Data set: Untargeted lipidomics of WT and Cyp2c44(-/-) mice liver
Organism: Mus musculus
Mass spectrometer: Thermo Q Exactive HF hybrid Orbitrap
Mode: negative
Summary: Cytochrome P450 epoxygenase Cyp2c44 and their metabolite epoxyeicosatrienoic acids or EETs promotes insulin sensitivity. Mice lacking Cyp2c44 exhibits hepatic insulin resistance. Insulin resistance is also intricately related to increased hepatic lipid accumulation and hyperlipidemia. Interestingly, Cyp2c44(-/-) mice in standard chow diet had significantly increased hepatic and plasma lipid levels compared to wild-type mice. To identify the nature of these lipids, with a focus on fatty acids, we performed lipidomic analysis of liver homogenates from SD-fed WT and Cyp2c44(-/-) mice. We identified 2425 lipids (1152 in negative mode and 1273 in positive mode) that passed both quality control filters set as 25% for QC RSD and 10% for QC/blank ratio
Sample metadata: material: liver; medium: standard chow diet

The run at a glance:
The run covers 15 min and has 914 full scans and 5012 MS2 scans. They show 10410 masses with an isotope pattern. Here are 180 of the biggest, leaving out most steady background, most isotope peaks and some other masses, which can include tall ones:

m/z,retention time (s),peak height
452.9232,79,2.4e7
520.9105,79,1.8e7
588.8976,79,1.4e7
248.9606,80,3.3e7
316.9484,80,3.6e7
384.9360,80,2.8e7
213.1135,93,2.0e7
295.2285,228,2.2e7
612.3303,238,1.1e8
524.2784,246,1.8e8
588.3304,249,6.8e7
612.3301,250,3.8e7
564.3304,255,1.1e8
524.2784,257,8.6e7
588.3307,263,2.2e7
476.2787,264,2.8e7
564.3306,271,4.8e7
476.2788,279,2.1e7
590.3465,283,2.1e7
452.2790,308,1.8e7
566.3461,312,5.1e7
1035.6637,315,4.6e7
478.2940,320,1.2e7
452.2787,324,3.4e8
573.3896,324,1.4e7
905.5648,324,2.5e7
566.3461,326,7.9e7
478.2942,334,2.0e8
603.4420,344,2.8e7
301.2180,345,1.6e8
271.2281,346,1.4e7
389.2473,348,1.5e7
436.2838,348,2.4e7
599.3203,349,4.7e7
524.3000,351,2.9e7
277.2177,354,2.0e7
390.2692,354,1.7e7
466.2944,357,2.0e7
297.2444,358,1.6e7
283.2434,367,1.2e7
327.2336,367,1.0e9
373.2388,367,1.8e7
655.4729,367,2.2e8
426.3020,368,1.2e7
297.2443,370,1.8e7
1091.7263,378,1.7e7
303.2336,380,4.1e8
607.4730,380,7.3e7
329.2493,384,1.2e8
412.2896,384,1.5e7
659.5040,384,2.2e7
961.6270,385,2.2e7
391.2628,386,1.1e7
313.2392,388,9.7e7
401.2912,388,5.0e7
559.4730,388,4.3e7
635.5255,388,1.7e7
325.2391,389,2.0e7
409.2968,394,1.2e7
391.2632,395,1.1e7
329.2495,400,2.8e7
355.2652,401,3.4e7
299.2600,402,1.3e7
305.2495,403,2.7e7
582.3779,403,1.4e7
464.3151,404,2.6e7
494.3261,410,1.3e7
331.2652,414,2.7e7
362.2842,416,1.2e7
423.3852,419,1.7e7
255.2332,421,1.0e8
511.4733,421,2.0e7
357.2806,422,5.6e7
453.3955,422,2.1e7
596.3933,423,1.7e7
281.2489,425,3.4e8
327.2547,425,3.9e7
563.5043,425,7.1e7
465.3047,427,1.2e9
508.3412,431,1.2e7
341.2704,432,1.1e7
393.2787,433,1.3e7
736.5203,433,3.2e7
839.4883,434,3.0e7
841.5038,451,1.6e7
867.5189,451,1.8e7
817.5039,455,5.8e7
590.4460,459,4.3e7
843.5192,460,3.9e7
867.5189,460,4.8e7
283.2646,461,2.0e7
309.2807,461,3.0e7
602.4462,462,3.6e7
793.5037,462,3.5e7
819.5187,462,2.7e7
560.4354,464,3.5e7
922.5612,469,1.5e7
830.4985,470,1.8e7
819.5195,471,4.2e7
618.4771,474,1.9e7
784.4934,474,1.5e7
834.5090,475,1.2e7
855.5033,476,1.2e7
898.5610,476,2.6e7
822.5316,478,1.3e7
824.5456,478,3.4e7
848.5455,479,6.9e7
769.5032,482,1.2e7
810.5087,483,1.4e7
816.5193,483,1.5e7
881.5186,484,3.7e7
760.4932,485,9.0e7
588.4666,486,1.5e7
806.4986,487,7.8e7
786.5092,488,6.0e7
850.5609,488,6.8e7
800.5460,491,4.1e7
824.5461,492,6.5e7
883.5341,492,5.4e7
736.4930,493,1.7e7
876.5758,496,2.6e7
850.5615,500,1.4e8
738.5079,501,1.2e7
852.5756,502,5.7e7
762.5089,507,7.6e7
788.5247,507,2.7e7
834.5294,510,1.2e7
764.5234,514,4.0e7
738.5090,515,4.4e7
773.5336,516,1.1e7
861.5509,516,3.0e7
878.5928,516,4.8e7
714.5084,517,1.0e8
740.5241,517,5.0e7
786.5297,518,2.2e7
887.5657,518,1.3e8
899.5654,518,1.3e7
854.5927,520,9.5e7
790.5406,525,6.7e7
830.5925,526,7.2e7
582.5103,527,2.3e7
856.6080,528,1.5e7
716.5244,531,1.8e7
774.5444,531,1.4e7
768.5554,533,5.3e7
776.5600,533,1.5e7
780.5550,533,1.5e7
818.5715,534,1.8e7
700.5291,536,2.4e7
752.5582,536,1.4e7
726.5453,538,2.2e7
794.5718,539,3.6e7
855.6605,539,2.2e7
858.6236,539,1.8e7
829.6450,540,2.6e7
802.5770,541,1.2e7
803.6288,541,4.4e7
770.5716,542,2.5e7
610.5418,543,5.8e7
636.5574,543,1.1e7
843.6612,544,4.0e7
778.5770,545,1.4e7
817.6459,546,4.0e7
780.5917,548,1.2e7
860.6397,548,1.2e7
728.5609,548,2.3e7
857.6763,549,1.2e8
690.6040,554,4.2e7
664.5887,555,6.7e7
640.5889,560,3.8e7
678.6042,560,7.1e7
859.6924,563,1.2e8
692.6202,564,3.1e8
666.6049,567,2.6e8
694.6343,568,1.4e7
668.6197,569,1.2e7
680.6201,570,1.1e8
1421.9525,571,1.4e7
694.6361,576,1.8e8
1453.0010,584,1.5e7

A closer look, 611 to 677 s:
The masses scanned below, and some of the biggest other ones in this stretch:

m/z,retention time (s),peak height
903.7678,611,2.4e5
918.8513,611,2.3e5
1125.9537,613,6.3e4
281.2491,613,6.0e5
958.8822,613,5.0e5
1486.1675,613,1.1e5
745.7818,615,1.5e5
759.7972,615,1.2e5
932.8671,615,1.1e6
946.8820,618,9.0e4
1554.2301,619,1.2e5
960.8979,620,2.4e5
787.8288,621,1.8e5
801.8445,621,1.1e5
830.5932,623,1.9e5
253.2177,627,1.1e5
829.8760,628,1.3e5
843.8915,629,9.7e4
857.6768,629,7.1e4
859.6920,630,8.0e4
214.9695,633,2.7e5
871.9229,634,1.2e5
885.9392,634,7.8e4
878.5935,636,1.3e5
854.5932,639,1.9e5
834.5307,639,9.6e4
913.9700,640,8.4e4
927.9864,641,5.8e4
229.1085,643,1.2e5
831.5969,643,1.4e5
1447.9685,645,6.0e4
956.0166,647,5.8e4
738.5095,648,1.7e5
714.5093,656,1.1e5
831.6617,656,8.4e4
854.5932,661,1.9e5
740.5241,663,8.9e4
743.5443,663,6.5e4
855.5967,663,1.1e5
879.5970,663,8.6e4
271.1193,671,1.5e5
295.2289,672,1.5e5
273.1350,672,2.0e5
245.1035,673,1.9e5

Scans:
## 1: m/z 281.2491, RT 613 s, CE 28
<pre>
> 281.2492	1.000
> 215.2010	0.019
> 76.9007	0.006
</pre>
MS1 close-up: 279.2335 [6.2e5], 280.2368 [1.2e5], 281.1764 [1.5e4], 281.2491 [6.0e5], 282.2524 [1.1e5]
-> The ion is C18H33O2-. This ion alone may not settle the call.
Peak assignments:
- 215.2010: C13H27O2- loss of C5H6
- 281.2492: C18H33O2- precursor

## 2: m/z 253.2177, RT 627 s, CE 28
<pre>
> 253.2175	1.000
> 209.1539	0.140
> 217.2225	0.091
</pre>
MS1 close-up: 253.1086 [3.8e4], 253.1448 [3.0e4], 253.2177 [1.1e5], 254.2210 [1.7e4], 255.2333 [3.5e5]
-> The ion is C16H29O2-. A better scan would help confirm this.

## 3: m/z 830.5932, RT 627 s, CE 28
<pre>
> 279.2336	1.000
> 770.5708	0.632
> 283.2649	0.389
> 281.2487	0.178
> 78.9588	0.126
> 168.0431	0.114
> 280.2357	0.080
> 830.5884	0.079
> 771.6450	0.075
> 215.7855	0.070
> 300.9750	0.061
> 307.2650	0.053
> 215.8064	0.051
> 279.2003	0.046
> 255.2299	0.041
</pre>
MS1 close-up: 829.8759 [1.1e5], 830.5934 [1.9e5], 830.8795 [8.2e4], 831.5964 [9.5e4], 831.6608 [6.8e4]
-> [M+HCOO]- of PC 36:2, C44H84NO8P (rule-based lipid annotation).
Peak assignments:
- 78.9588: O3P-
- 168.0431: C4H11NO4P-
- 279.2336: C18H31O2-
- 281.2487: C18H33O2-
- 283.2649: C18H35O2-
- 307.2650: C20H35O2-
- 770.5708: C43H81NO8P- loss of C2H4O2
- 830.5884: C45H85NO10P- precursor

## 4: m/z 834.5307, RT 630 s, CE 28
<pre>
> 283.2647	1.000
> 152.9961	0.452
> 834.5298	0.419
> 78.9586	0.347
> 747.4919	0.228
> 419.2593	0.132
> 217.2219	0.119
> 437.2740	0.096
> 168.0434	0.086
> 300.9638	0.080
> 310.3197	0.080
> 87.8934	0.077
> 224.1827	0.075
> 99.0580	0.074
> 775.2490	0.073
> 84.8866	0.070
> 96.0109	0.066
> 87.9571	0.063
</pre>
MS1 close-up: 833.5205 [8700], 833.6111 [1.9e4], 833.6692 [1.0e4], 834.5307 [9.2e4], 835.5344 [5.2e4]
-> The ion is C46H77NO10P-.
Peak assignments:
- 78.9586: O3P-
- 152.9961: C3H6O5P-
- 168.0434: C4H11NO4P-
- 283.2647: C18H35O2-
- 834.5298: C46H77NO10P- precursor

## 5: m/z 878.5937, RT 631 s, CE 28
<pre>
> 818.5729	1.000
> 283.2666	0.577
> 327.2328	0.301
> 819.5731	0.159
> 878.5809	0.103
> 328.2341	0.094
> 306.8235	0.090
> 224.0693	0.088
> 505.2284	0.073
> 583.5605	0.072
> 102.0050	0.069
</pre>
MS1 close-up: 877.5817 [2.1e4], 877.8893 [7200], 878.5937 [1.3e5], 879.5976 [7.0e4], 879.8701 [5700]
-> Lipid: PC 18:0_22:6 (C48H84NO8P, [M+HCOO]-).
Peak assignments:
- 224.0693: C7H15NO5P-
- 327.2328: C22H31O2-
- 818.5729: C47H81NO8P- loss of C2H4O2

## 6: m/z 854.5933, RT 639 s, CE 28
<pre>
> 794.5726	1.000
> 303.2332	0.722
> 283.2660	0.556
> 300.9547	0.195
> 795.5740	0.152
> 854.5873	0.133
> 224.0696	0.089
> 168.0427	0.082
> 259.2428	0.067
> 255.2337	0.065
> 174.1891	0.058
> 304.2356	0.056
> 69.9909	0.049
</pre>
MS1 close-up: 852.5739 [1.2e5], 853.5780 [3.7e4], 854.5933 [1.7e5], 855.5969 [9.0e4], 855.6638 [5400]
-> [M+HCOO]- of PC 18:0_20:4, C46H84NO8P (rule-based lipid annotation). Double-bond positions are not determined.
Peak assignments:
- 168.0427: C4H11NO4P-
- 224.0696: C7H15NO5P-
- 255.2337: C16H31O2-
- 259.2428: C19H31-
- 303.2332: C20H31O2-
- 794.5726: C45H81NO8P- loss of C2H4O2
- 854.5873: C47H85NO10P- precursor

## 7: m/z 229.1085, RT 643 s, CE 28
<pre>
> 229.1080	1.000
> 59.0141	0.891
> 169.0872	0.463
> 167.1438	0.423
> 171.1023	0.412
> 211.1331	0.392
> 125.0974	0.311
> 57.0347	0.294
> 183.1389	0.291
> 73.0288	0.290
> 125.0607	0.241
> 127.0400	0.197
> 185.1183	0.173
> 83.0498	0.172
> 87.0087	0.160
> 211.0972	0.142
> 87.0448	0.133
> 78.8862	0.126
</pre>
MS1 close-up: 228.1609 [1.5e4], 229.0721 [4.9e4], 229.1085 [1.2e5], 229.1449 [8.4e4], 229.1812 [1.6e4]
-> The ion is C11H17O5-.
Peak assignments:
- 57.0347: C3H5O-
- 59.0141: C2H3O2-
- 73.0288: C3H5O2-
- 83.0498: C5H7O-
- 87.0087: C3H3O3-
- 87.0448: C4H7O2-
- 125.0607: C7H9O2-
- 125.0974: C8H13O-
- 127.0400: C6H7O3-
- 169.0872: C9H13O3- loss of C2H4O2
- 171.1023: C9H15O3- loss of C2H2O2
- 185.1183: C10H17O3- loss of CO2
- 211.0972: C11H15O4- loss of H2O
- 229.1080: C11H17O5- precursor

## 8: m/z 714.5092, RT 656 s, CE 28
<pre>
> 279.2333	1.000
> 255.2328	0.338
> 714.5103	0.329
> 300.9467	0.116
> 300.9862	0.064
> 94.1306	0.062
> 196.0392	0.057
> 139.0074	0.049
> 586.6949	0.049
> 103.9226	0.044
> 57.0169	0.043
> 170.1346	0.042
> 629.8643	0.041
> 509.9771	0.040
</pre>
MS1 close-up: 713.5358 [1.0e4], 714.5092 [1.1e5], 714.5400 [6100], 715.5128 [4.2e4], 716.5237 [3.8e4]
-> Level 3: PE 16:0_18:2 | C39H74NO8P | [M-H]-. Chain lengths come from the fragments; sn-positions and double-bond positions are open.
Peak assignments:
- 196.0392: C5H11NO5P-
- 255.2328: C16H31O2-
- 279.2333: C18H31O2-
- 714.5103: C39H73NO8P- precursor

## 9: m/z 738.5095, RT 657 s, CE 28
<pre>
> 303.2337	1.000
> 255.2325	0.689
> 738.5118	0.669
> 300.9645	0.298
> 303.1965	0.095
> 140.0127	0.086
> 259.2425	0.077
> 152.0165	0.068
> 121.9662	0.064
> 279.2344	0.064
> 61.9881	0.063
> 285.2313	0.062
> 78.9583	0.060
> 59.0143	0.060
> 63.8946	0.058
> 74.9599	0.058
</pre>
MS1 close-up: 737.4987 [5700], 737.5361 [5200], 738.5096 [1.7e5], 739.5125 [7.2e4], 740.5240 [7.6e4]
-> The fragments point to phosphatidylethanolamine: PE 16:0_20:4, C41H74NO8P, [M-H]-.
Peak assignments:
- 59.0143: C2H3O2-
- 78.9583: O3P-
- 140.0127: C2H7NO4P-
- 255.2325: C16H31O2-
- 259.2425: C19H31-
- 279.2344: C18H31O2-
- 303.1965: C19H27O3-
- 303.2337: C20H31O2-
- 738.5118: C41H73NO8P- precursor

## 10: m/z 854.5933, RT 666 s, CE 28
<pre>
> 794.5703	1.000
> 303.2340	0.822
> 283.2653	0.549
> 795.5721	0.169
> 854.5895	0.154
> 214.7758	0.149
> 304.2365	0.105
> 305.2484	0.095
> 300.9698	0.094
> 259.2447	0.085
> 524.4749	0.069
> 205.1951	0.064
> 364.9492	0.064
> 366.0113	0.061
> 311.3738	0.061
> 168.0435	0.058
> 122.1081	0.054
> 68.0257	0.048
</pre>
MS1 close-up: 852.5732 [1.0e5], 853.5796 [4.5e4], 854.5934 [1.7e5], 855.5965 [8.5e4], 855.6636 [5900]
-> Level 3: PC 18:0_20:4 | C46H84NO8P | [M+HCOO]-.
Peak assignments:
- 168.0435: C4H11NO4P-
- 259.2447: C19H31-
- 283.2653: C18H35O2-
- 303.2340: C20H31O2-
- 305.2484: C20H33O2-
- 794.5703: C45H81NO8P- loss of C2H4O2
- 854.5895: C47H85NO10P- precursor

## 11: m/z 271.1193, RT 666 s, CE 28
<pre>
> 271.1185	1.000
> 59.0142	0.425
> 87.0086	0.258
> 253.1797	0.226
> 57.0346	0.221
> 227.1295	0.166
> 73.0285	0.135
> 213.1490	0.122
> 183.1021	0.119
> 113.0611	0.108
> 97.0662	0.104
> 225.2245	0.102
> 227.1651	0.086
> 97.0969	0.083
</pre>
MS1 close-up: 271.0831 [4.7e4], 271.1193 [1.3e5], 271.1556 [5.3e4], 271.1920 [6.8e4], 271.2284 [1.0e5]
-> The ion is C13H19O6-.
Peak assignments:
- 57.0346: C3H5O-
- 59.0142: C2H3O2-
- 87.0086: C3H3O3-
- 97.0662: C6H9O-
- 113.0611: C6H9O2-
- 183.1021: C10H15O3- loss of C3H4O3
- 227.1295: C12H19O4- loss of CO2
- 271.1185: C13H19O6- precursor

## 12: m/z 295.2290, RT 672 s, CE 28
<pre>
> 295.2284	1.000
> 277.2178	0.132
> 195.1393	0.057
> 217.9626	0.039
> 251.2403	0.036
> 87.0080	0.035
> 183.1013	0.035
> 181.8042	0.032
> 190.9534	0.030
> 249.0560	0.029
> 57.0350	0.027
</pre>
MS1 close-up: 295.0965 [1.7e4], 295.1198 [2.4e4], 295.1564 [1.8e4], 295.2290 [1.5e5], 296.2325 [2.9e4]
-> The ion is C18H31O3-.
Peak assignments:
- 57.0350: C3H5O-
- 87.0080: C3H3O3-
- 195.1393: C12H19O2-
- 277.2178: C18H29O2- loss of H2O
- 295.2284: C18H31O3- precursor

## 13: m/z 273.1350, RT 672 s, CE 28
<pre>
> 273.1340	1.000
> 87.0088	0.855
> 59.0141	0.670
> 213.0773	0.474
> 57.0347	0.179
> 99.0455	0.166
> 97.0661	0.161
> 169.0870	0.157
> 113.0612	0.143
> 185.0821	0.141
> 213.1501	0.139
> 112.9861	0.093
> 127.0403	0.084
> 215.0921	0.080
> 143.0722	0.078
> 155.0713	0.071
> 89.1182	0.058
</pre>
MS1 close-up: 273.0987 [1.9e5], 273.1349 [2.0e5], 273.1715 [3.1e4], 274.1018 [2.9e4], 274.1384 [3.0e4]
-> The ion is C13H21O6-.
Peak assignments:
- 57.0347: C3H5O-
- 59.0141: C2H3O2-
- 87.0088: C3H3O3-
- 97.0661: C6H9O-
- 99.0455: C5H7O2-
- 113.0612: C6H9O2-
- 127.0403: C6H7O3-
- 143.0722: C7H11O3-
- 155.0713: C8H11O3-
- 169.0870: C9H13O3-
- 185.0821: C9H13O4- loss of C4H8O2
- 213.0773: C10H13O5- loss of C3H8O
- 215.0921: C10H15O5- loss of C3H6O
- 273.1340: C13H21O6- precursor

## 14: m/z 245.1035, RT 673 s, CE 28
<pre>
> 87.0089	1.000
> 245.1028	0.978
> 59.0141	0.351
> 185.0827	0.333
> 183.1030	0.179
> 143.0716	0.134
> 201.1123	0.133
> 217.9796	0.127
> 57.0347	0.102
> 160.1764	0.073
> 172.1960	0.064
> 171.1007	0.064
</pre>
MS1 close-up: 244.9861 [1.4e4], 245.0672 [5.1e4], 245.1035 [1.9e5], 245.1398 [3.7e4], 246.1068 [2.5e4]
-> The ion is C11H17O6-.
Peak assignments:
- 57.0347: C3H5O-
- 59.0141: C2H3O2-
- 87.0089: C3H3O3-
- 143.0716: C7H11O3-
- 183.1030: C10H15O3- loss of CH2O3
- 185.0827: C9H13O4- loss of C2H4O2
- 245.1028: C11H17O6- precursor

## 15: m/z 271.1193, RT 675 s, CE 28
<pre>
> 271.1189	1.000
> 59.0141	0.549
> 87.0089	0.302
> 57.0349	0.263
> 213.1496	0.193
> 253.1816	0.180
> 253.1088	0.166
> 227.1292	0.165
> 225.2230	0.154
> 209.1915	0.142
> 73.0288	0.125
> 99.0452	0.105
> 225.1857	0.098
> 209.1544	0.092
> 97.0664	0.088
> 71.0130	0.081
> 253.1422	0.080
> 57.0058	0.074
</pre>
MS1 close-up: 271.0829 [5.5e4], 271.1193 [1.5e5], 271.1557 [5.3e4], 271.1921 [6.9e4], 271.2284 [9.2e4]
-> The ion is C13H19O6-.
Peak assignments:
- 57.0349: C3H5O-
- 59.0141: C2H3O2-
- 71.0130: C3H3O2-
- 73.0288: C3H5O2-
- 87.0089: C3H3O3-
- 97.0664: C6H9O-
- 99.0452: C5H7O2-
- 227.1292: C12H19O4- loss of CO2
- 253.1088: C13H17O5- loss of H2O
- 271.1189: C13H19O6- precursor

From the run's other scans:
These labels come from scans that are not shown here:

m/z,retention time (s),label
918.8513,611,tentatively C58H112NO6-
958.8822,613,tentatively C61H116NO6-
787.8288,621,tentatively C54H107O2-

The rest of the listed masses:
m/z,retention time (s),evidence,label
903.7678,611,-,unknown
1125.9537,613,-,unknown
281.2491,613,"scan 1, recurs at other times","probably C18H33O2- (perhaps background, or a peak's tail)"
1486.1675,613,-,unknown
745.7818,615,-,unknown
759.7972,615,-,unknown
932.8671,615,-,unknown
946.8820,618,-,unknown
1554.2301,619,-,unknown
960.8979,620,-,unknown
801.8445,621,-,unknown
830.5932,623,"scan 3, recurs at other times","PC 36:2, C44H84NO8P [M+HCOO]- (perhaps background, or a peak's tail)"
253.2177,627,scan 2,probably C16H29O2-
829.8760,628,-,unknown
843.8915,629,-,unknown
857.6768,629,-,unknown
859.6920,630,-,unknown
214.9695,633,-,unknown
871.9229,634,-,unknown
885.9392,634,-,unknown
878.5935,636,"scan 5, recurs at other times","PC 18:0_22:6, C48H84NO8P [M+HCOO]- (perhaps background, or a peak's tail)"
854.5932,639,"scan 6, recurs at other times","PC 18:0_20:4, C46H84NO8P [M+HCOO]- (perhaps background, or a peak's tail)"
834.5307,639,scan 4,C46H77NO10P-
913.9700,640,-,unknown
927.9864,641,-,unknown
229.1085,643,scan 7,C11H17O5-
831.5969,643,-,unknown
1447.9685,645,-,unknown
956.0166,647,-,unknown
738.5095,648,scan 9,"PE 16:0_20:4, C41H74NO8P [M-H]-"
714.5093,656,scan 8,"PE 16:0_18:2, C39H74NO8P [M-H]-"
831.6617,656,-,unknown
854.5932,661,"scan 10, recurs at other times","PC 18:0_20:4, C46H84NO8P [M+HCOO]- (perhaps background, or a peak's tail)"
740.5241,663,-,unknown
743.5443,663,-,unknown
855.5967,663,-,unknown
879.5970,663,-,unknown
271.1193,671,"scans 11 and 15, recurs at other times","C13H19O6- (perhaps background, or a peak's tail)"
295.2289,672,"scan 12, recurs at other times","C18H31O3- (perhaps background, or a peak's tail)"
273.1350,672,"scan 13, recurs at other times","C13H21O6- (perhaps background, or a peak's tail)"
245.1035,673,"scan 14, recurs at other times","C11H17O6- (perhaps background, or a peak's tail)"